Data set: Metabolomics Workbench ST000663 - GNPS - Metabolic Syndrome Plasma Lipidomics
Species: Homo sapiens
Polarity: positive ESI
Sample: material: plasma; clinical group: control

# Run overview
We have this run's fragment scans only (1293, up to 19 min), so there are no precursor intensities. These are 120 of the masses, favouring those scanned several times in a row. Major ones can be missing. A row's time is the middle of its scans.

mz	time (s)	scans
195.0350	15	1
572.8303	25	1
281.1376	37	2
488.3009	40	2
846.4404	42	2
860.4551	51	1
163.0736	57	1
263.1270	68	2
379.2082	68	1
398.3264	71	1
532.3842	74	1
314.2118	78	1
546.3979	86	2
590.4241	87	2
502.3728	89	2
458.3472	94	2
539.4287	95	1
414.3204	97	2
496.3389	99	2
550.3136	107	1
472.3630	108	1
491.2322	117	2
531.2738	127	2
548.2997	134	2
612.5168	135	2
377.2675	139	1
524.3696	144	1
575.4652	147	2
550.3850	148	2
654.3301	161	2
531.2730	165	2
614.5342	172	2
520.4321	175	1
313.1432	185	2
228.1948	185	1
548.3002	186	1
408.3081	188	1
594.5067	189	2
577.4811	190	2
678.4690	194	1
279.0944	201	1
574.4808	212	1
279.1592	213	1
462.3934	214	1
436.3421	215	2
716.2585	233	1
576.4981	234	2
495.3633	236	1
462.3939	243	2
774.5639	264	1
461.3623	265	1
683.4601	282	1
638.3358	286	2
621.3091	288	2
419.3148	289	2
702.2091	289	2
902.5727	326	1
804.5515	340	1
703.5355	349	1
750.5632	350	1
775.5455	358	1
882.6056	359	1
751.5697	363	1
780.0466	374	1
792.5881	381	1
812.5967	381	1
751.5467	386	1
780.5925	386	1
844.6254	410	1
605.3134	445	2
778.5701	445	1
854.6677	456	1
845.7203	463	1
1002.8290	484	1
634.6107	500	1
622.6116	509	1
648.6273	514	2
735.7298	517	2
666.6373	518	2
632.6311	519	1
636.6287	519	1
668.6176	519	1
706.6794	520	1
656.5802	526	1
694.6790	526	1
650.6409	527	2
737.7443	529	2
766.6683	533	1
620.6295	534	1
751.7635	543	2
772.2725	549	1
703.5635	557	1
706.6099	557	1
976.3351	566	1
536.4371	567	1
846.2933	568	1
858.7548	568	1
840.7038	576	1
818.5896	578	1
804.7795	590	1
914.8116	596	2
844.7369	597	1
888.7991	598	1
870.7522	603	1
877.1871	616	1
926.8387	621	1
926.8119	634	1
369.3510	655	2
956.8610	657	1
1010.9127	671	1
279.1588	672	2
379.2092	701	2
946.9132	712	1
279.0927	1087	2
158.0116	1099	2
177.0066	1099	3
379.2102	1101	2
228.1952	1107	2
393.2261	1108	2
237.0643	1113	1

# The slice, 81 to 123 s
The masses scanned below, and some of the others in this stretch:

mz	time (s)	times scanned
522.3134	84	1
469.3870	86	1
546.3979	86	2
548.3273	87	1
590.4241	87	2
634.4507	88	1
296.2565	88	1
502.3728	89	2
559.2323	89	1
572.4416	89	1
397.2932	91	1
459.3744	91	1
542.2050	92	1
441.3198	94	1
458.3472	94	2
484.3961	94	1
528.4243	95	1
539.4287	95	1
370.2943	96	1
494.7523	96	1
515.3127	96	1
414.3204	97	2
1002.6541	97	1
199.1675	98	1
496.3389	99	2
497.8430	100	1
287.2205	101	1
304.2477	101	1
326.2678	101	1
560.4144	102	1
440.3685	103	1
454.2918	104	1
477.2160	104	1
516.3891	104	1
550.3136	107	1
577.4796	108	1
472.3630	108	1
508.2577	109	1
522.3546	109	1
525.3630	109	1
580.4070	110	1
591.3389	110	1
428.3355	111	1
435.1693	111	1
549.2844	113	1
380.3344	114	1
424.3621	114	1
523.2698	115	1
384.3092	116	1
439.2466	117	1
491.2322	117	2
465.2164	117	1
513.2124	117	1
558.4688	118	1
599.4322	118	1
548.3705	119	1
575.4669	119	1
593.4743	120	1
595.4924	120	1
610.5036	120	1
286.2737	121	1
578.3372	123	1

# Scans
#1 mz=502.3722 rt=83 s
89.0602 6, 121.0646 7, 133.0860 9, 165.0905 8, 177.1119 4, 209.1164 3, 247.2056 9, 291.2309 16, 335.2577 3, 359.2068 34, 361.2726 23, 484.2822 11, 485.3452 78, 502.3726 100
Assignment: Likely formula C27H48O7 ([M+NH4]+, ion C27H52NO7+). (p = 0.89). Class: Benzene and substituted derivatives.
Possible structures for C27H48O7 [M+NH4]+ (probability):
CCCCCCC(C)(C)c1ccc(OCCOCCOCCOCCOCCOCCO)cc1 0.13
CCCCCCCCCc1ccc(OCCOCCOCCOCCOCCOCCO)cc1 0.12
something else 0.75
Peak formulas, by exact mass:
m/z 502.3726 C27H52NO7+ precursor
m/z 485.3452 C27H49O7+ (loss of NH3)
m/z 359.2068 C18H31O7+ (loss of C9H21N)
m/z 247.2056 C17H27O+
m/z 209.1164 C12H17O3+
m/z 165.0905 C10H13O2+
m/z 121.0646 C8H9O+

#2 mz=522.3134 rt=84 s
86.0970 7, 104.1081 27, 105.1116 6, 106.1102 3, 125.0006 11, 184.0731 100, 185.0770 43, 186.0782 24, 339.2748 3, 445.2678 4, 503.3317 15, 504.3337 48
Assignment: Likely formula C25H48NO8P ([M+H]+, ion C25H49NO8P+).

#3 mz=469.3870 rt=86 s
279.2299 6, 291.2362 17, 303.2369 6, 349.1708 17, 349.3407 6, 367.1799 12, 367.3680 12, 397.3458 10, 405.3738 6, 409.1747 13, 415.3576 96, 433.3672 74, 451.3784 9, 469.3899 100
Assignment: Best ion formula, uncertain: C28H53O5+. A better scan would help confirm this. (p = 0.78).
Peak formulas, by exact mass:
m/z 469.3899 C28H53O5+ precursor
m/z 451.3784 C28H51O4+ (loss of H2O)
m/z 433.3672 C28H49O3+ (loss of 2 H2O)
m/z 415.3576 C28H47O2+ (loss of 3 H2O)
m/z 405.3738 C27H49O2+ (loss of CH2O2 + H2O)
m/z 397.3458 C28H45O+
m/z 279.2299 C18H31O2+ (loss of C10H22O3)

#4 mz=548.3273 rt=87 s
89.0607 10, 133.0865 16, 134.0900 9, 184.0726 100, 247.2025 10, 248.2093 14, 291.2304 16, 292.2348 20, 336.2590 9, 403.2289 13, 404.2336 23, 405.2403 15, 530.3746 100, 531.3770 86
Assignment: By mass alone: 133.0865 C6H13O3+, 89.0607 C4H9O2+. No formula scored well. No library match.

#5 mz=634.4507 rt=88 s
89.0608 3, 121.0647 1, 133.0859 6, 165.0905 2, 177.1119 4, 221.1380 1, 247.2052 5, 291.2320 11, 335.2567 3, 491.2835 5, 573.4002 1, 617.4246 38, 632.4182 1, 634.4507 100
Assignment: Tentatively Nonoxynol-9, CCCCCCCCCc1ccc(OCCOCCOCCOCCOCCOCCOCCOCCOCCO)cc1 (C33H60O10, [M+NH4]+). (p = 0.64).
Possible structures for C33H60O10 [M+NH4]+ (probability):
Nonoxynol-9, CCCCCCCCCc1ccc(OCCOCCOCCOCCOCCOCCOCCOCCOCCO)cc1 0.64
CCC(C)CCC(CC)c1ccc(OCCOCCOCCOCCOCCOCCOCCOCCOCCO)cc1 0.07
CCC(C)CC(C)(CC)c1ccc(OCCOCCOCCOCCOCCOCCOCCOCCOCCO)cc1 0.06
CCCCCCC(C)(C)c1ccc(OCCOCCOCCOCCOCCOCCOCCOCCOCCO)cc1 0.04
something else 0.19
Peak formulas, by exact mass:
m/z 634.4507 C33H64NO10+ precursor
m/z 617.4246 C33H61O10+ (loss of NH3)
m/z 491.2835 C24H43O10+ (loss of C9H21N)
m/z 335.2567 C21H35O3+
m/z 291.2320 C19H31O2+
m/z 247.2052 C17H27O+
m/z 177.1119 C8H17O4+
m/z 165.0905 C10H13O2+
m/z 133.0859 C6H13O3+

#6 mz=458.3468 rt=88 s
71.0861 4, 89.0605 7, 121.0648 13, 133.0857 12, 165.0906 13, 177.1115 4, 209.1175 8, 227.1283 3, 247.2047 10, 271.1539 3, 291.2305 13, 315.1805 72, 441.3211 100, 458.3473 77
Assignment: Likely formula C25H44O6 ([M+NH4]+, ion C25H48NO6+). (p = 0.99). Class: Benzene and substituted derivatives.
Possible structures for C25H44O6 [M+NH4]+ (probability):
CCCCCCC(C)(C)c1ccc(OCCOCCOCCOCCOCCO)cc1 0.50
CCCCCCCCCc1ccc(OCCOCCOCCOCCOCCO)cc1 0.06
CCC(C)CCC(CC)c1ccc(OCCOCCOCCOCCOCCO)cc1 0.04
CCCCCC(C)(CC)c1ccc(OCCOCCOCCOCCOCCO)cc1 0.04
something else 0.36
Peak formulas, by exact mass:
m/z 458.3473 C25H48NO6+ precursor
m/z 441.3211 C25H45O6+ (loss of NH3)
m/z 315.1805 C16H27O6+ (loss of C9H21N)
m/z 247.2047 C17H27O+
m/z 209.1175 C12H17O3+
m/z 165.0906 C10H13O2+
m/z 121.0648 C8H9O+

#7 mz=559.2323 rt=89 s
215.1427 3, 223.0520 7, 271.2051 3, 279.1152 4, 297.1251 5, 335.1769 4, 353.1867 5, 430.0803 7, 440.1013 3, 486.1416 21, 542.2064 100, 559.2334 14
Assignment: Precursor loses NH3 to 542.2064. Formula candidates: C34H31N4O4+, score 0.44. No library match.

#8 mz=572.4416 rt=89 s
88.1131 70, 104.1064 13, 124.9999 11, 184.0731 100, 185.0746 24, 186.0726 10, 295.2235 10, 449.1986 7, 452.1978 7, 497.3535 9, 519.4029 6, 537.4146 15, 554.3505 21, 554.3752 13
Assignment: By mass alone: 104.1064 C5H14NO+, 88.1131 C5H14N+. No formula scored well. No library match.

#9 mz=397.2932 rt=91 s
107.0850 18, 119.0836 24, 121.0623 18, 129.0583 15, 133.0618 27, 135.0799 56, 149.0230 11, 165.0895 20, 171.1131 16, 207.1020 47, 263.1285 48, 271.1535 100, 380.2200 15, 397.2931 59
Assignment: The ion is C23H41O5+. Another ion of the same compound would help confirm this. (p = 0.95).
Peak formulas, by exact mass:
m/z 397.2931 C23H41O5+ precursor
m/z 271.1535 C14H23O5+ (loss of C9H18)
m/z 207.1020 C12H15O3+
m/z 149.0230 C8H5O3+
m/z 135.0799 C9H11O+
m/z 107.0850 C8H11+

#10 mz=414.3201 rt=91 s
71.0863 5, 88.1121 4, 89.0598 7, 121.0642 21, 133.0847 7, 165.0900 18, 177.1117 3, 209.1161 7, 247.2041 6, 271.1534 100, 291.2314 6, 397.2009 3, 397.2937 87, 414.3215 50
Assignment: The ion is C23H44NO5+. (p = 1.00).
Peak formulas, by exact mass:
m/z 414.3215 C23H44NO5+ precursor
m/z 397.2937 C23H41O5+ (loss of NH3)
m/z 271.1534 C14H23O5+ (loss of C9H21N)
m/z 209.1161 C12H17O3+
m/z 165.0900 C10H13O2+
m/z 121.0642 C8H9O+
m/z 71.0863 C5H11+

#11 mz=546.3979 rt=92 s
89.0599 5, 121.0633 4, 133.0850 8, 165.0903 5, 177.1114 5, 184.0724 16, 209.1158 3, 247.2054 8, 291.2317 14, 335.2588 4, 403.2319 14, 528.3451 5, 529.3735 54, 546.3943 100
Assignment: Precursor loses NH3 to 529.3735. Formula candidates: C29H56NO8+, score 0.88. Assuming C29H56NO8+: fragment formulas: 529.3735 C29H53O8+, 403.2319 C20H35O8+, 291.2317 C19H31O2+, 247.2054 C17H27O+, 209.1158 C12H17O3+, 165.0903 C10H13O2+. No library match.

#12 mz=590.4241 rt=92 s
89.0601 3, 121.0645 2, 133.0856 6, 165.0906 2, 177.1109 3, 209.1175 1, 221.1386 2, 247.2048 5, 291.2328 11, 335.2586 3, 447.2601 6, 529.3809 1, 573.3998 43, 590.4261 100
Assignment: Likely formula C31H56O9 ([M+NH4]+, ion C31H60NO9+). (p = 0.95). Class: Phenol ethers.
Possible structures for C31H56O9 [M+NH4]+ (probability):
CCCCCCCCCc1ccc(OCCOCCOCCOCCOCCOCCOCCOCCO)cc1 0.43
CCCCCCC(C)(C)c1ccc(OCCOCCOCCOCCOCCOCCOCCOCCO)cc1 0.11
CCCCC(CCCC)c1ccc(OCCOCCOCCOCCOCCOCCOCCOCCO)cc1 0.04
CCC(C)CCC(CC)c1ccc(OCCOCCOCCOCCOCCOCCOCCOCCO)cc1 0.04
something else 0.38
Peak formulas, by exact mass:
m/z 590.4261 C31H60NO9+ precursor
m/z 573.3998 C31H57O9+ (loss of NH3)
m/z 447.2601 C22H39O9+ (loss of C9H21N)
m/z 291.2328 C19H31O2+
m/z 247.2048 C17H27O+
m/z 165.0906 C10H13O2+

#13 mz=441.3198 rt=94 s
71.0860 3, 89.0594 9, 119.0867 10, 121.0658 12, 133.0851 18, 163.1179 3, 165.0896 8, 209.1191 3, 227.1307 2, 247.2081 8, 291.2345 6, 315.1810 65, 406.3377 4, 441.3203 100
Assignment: Appears at about the same time as scan 6, and together they fit one molecule, C25H44O6, as [M+NH4]+ there and [M+H]+ here. That would make the ion C25H45O6+.
Possible structures for C25H44O6 [M+H]+ (probability):
CCCCCCC(C)(C)c1ccc(OCCOCCOCCOCCOCCO)cc1 0.21
CCCCCCCCCc1ccc(OCCOCCOCCOCCOCCO)cc1 0.20
something else 0.59
Peak formulas, by exact mass:
m/z 441.3203 C25H45O6+ precursor
m/z 315.1810 C16H27O6+ (loss of C9H18)
m/z 121.0658 C8H9O+
m/z 71.0860 C5H11+

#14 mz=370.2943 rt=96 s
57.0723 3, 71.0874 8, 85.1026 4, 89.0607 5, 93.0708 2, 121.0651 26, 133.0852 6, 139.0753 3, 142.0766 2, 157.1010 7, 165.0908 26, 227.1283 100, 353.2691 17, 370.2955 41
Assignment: Likely formula C21H36O4 ([M+NH4]+, ion C21H40NO4+). (p = 0.98).
Possible structures for C21H36O4 [M+NH4]+ (probability):
CCCCCCC(C)(C)c1ccc(OCCOCCOCCO)cc1 0.38
something else 0.62
Peak formulas, by exact mass:
m/z 370.2955 C21H40NO4+ precursor
m/z 353.2691 C21H37O4+ (loss of NH3)
m/z 227.1283 C12H19O4+ (loss of C9H21N)
m/z 165.0908 C10H13O2+
m/z 157.1010 C12H13+
m/z 121.0651 C8H9O+

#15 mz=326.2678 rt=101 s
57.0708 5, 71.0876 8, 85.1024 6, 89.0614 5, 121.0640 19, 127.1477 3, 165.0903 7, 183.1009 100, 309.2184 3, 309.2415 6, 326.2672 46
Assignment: Likely formula C19H32O3 ([M+NH4]+, ion C19H36NO3+). (p = 0.96).
Possible structures for C19H32O3 [M+NH4]+ (probability):
2-[2-[4-(2-methyloctan-2-yl)phenoxy]ethoxy]ethanol, CCCCCCC(C)(C)c1ccc(OCCOCCO)cc1 0.13
2-[2-[4-(3,6-dimethylheptan-3-yl)phenoxy]ethoxy]ethanol, CCC(C)(CCC(C)C)c1ccc(OCCOCCO)cc1 0.05
2-[2-(4-nonan-2-ylphenoxy)ethoxy]ethanol, CCCCCCCC(C)c1ccc(OCCOCCO)cc1 0.04
something else 0.78
Peak formulas, by exact mass:
m/z 326.2672 C19H36NO3+ precursor
m/z 309.2415 C19H33O3+ (loss of NH3)
m/z 183.1009 C10H15O3+ (loss of C9H21N)
m/z 165.0903 C10H13O2+
m/z 121.0640 C8H9O+
m/z 57.0708 C4H9+

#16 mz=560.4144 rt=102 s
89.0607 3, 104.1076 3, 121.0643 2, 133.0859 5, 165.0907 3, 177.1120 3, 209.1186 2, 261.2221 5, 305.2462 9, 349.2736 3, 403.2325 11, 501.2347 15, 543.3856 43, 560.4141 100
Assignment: Likely formula C30H54O8 ([M+NH4]+, ion C30H58NO8+). (p = 0.95).
Possible structures for C30H54O8 [M+NH4]+ (probability):
CCCCCCCCCCc1ccc(OCCOCCOCCOCCOCCOCCOCCO)cc1 (in silico) 0.11
CCCCCCCC(C)(C)c1ccc(OCCOCCOCCOCCOCCOCCOCCO)cc1 (in silico) 0.04
something else 0.85
Peak formulas, by exact mass:
m/z 560.4141 C30H58NO8+ precursor
m/z 543.3856 C30H55O8+ (loss of NH3)
m/z 403.2325 C20H35O8+ (loss of C10H23N)
m/z 305.2462 C20H33O2+
m/z 261.2221 C18H29O+
m/z 165.0907 C10H13O2+
m/z 121.0643 C8H9O+

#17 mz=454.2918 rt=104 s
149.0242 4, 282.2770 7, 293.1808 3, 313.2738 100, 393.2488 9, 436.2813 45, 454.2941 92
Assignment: Lipid: LPE 16:0 (C21H44NO7P, [M+H]+).
Peak formulas, by exact mass:
m/z 454.2941 C21H45NO7P+ precursor
m/z 436.2813 C21H43NO6P+ (loss of H2O)
m/z 313.2738 C19H37O3+ (loss of C2H8NO4P)
m/z 149.0242 C8H5O3+

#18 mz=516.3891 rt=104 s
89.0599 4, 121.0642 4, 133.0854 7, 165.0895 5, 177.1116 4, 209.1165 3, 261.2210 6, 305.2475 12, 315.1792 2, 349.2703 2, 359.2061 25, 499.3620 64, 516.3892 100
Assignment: Likely formula C28H50O7 ([M+NH4]+, ion C28H54NO7+). (p = 0.97).
Possible structures for C28H50O7 [M+NH4]+ (probability):
CCCCCCCCCCc1ccc(OCCOCCOCCOCCOCCOCCO)cc1 0.20
something else 0.80
Peak formulas, by exact mass:
m/z 516.3892 C28H54NO7+ precursor
m/z 499.3620 C28H51O7+ (loss of NH3)
m/z 359.2061 C18H31O7+ (loss of C10H23N)
m/z 261.2210 C18H29O+
m/z 209.1165 C12H17O3+
m/z 121.0642 C8H9O+

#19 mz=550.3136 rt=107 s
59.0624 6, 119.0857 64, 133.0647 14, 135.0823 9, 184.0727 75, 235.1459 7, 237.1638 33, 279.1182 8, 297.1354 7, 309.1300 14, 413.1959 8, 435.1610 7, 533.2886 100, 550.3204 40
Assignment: Precursor loses NH3 to 533.2886. By mass alone: 119.0857 C9H11+. Formula candidates: C25H48N3O8S+, score 0.27. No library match.

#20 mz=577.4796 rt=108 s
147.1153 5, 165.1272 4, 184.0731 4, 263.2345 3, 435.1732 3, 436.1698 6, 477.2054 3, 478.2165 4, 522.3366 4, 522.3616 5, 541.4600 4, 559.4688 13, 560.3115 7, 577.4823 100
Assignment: Best ion formula, uncertain: C36H65O5+.

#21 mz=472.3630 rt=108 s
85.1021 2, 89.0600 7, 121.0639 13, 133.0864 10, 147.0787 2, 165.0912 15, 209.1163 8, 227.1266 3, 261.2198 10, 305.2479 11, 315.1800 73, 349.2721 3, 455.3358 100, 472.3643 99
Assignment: Likely formula C26H46O6 ([M+NH4]+, ion C26H50NO6+). (p = 0.98).
Peak formulas, by exact mass:
m/z 472.3643 C26H50NO6+ precursor
m/z 455.3358 C26H47O6+ (loss of NH3)
m/z 315.1800 C16H27O6+ (loss of C10H23N)
m/z 209.1163 C12H17O3+
m/z 165.0912 C10H13O2+
m/z 121.0639 C8H9O+

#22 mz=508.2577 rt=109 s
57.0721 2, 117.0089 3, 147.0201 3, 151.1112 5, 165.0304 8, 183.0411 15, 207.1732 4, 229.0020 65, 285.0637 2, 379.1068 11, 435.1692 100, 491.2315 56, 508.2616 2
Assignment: Best ion formula, uncertain: C23H44NO7P2+. (p = 0.57).
Peak formulas, by exact mass:
m/z 508.2616 C23H44NO7P2+ precursor
m/z 491.2315 C23H41O7P2+ (loss of NH3)
m/z 435.1692 C19H33O7P2+ (loss of C4H11N)
m/z 379.1068 C15H25O7P2+ (loss of C8H19N)
m/z 229.0020 C5H11O6P2+
m/z 207.1732 C14H23O+
m/z 165.0304 C5H10O4P+
m/z 151.1112 C10H15O+

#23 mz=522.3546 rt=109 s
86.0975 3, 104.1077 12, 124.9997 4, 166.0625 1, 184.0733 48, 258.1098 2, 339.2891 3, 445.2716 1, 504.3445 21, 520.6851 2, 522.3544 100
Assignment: Fragments are those of a lysophosphatidylcholine. Mass fits LPC 18:1, C26H52NO7P, as [M+H]+.
Peak formulas, by exact mass:
m/z 522.3544 C26H53NO7P+ precursor
m/z 504.3445 C26H51NO6P+ (loss of H2O)
m/z 339.2891 C21H39O3+ (loss of C5H14NO4P)
m/z 184.0733 C5H15NO4P+
m/z 124.9997 C2H6O4P+
m/z 104.1077 C5H14NO+
m/z 86.0975 C5H12N+

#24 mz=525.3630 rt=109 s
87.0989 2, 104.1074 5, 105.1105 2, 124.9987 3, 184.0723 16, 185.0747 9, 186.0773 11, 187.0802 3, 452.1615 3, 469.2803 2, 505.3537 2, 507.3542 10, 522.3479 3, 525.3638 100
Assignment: Precursor loses H2O to 507.3542. By mass alone: 104.1074 C5H14NO+. No formula scored well. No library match.

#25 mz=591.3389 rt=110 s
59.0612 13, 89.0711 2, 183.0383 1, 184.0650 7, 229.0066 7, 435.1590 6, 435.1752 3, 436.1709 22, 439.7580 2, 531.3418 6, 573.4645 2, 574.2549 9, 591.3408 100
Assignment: By mass alone: 89.0711 C3H9N2O+, 59.0612 C2H7N2+. No formula scored well. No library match.

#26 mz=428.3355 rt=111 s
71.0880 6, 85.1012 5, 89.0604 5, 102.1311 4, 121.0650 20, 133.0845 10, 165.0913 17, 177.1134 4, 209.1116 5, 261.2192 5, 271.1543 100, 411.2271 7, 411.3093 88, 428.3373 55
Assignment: Likely formula C24H42O5 ([M+NH4]+, ion C24H46NO5+). (p = 0.99).
Peak formulas, by exact mass:
m/z 428.3373 C24H46NO5+ precursor
m/z 411.3093 C24H43O5+ (loss of NH3)
m/z 271.1543 C14H23O5+ (loss of C10H23N)
m/z 165.0913 C10H13O2+
m/z 121.0650 C8H9O+
m/z 85.1012 C6H13+

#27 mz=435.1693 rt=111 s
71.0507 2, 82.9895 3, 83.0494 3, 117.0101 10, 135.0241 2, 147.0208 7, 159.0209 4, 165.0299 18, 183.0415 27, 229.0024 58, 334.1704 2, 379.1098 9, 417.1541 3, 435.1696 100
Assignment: Likely formula C19H32O7P2 ([M+H]+, ion C19H33O7P2+). (p = 0.95). Class: Benzene and substituted derivatives.
Possible structures for C19H32O7P2 [M+H]+ (probability):
CC(C)(C)c1ccc(OP2OCC(CO)(COP(O)O)CO2)c(C(C)(C)C)c1 (in silico) 0.20
something else 0.80
Peak formulas, by exact mass:
m/z 435.1696 C19H33O7P2+ precursor
m/z 229.0024 C5H11O6P2+
m/z 159.0209 C6H8O3P+
m/z 147.0208 C5H8O3P+
m/z 83.0494 C5H7O+
m/z 82.9895 H4O3P+

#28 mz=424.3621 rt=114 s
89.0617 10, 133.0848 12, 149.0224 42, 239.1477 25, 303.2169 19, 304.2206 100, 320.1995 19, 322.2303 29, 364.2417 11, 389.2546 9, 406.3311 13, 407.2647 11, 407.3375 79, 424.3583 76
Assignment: Precursor loses NH3 to 407.3375. No formula scored well. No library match.

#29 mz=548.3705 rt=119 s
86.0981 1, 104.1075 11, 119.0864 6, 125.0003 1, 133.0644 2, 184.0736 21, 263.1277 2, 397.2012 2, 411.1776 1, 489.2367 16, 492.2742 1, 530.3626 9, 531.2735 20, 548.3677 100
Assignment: lysophosphatidylcholine; LPC 20:2; C28H54NO7P; [M+H]+.
Peak formulas, by exact mass:
m/z 548.3677 C28H55NO7P+ precursor
m/z 530.3626 C28H53NO6P+ (loss of H2O)
m/z 263.1277 C15H19O4+
m/z 184.0736 C5H15NO4P+
m/z 133.0644 C9H9O+
m/z 125.0003 C2H6O4P+
m/z 119.0864 C9H11+
m/z 104.1075 C5H14NO+

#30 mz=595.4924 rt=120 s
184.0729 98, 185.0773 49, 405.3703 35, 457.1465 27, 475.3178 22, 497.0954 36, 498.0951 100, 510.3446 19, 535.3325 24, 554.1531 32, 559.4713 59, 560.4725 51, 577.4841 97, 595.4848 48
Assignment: Precursor loses H2O to 577.4841, 2 H2O to 559.4713. No formula scored well. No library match.

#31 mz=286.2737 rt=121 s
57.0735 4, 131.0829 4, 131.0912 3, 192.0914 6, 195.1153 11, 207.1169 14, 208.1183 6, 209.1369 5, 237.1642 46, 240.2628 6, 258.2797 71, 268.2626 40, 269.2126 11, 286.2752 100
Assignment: The ion is C17H36NO2+. (p = 0.96).
Peak formulas, by exact mass:
m/z 286.2752 C17H36NO2+ precursor
m/z 268.2626 C17H34NO+ (loss of H2O)
m/z 258.2797 C16H36NO+ (loss of CO)

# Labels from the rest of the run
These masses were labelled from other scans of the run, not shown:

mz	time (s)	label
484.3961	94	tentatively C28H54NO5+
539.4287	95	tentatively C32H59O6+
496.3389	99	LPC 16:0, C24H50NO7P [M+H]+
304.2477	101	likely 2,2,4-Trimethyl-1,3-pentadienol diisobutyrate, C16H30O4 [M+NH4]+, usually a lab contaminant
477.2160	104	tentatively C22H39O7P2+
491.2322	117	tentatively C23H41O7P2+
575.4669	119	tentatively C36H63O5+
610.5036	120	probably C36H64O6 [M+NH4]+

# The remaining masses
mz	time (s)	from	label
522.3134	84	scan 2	probably C25H48NO8P [M+H]+
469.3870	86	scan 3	tentatively C28H53O5+
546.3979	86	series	likely an ethoxylated polymer, one of a series 44.026 Da apart in neutral mass
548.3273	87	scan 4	unlabelled
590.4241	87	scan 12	probably C31H56O9 [M+NH4]+, in a PEG-type series, so probably a contaminant
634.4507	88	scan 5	tentatively Nonoxynol-9, C33H60O10 [M+NH4]+, usually a lab contaminant
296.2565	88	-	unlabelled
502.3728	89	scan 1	probably C27H48O7 [M+NH4]+, in a PEG-type series, so probably a contaminant
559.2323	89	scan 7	unlabelled
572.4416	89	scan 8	unlabelled
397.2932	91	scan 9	probably C23H41O5+
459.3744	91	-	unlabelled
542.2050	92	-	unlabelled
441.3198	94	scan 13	probably C25H44O6 [M+H]+
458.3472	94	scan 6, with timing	probably [M+NH4]+ of the molecule that gives 441.3198 (C25H44O6)
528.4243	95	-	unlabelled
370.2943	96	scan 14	probably C21H36O4 [M+NH4]+, in a PEG-type series, so probably a contaminant
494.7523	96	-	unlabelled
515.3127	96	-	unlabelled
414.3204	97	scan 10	C23H44NO5+, in a PEG-type series, so probably a contaminant
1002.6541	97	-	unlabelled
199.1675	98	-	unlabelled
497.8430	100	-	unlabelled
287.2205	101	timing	probably [M+H]+ of the molecule that gives 304.2477 (C16H30O4), usually a lab contaminant
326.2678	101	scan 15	probably C19H32O3 [M+NH4]+, in a PEG-type series, so probably a contaminant
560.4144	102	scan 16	probably C30H54O8 [M+NH4]+, in a PEG-type series, so probably a contaminant
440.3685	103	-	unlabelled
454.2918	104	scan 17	LPE 16:0, C21H44NO7P [M+H]+
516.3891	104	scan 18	probably C28H50O7 [M+NH4]+, in a PEG-type series, so probably a contaminant
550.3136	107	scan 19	unlabelled
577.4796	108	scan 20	tentatively C36H65O5+
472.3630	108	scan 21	probably C26H46O6 [M+NH4]+, in a PEG-type series, so probably a contaminant
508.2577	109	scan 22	tentatively C23H44NO7P2+
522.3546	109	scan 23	LPC 18:1, C26H52NO7P [M+H]+
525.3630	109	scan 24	unlabelled
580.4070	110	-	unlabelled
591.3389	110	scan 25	unlabelled
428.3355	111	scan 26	probably C24H42O5 [M+NH4]+, in a PEG-type series, so probably a contaminant
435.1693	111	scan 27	probably C19H32O7P2 [M+H]+
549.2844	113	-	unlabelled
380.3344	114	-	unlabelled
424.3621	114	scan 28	unlabelled
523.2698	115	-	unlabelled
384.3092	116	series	likely an ethoxylated polymer, one of a series 44.026 Da apart in neutral mass
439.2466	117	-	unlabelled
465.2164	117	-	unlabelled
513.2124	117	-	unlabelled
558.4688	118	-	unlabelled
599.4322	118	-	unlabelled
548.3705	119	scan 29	LPC 20:2, C28H54NO7P [M+H]+
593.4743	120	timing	probably [M+H]+ of the molecule that gives 610.5036 (C36H64O6)
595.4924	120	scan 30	unlabelled
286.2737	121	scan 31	C17H36NO2+
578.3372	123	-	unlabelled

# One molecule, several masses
- At 94 s, 2 masses probably come from one molecule, C25H44O6: 441.3198 [M+H]+ and 458.3472 [M+NH4]+.
- At 101 s, 2 masses probably come from one molecule, likely 2,2,4-Trimethyl-1,3-pentadienol diisobutyrate (C16H30O4), usually a lab contaminant: 304.2477 [M+NH4]+ and 287.2205 [M+H]+.
- At 120 s, 2 masses probably come from one molecule, C36H64O6: 610.5036 [M+NH4]+ and 593.4743 [M+H]+.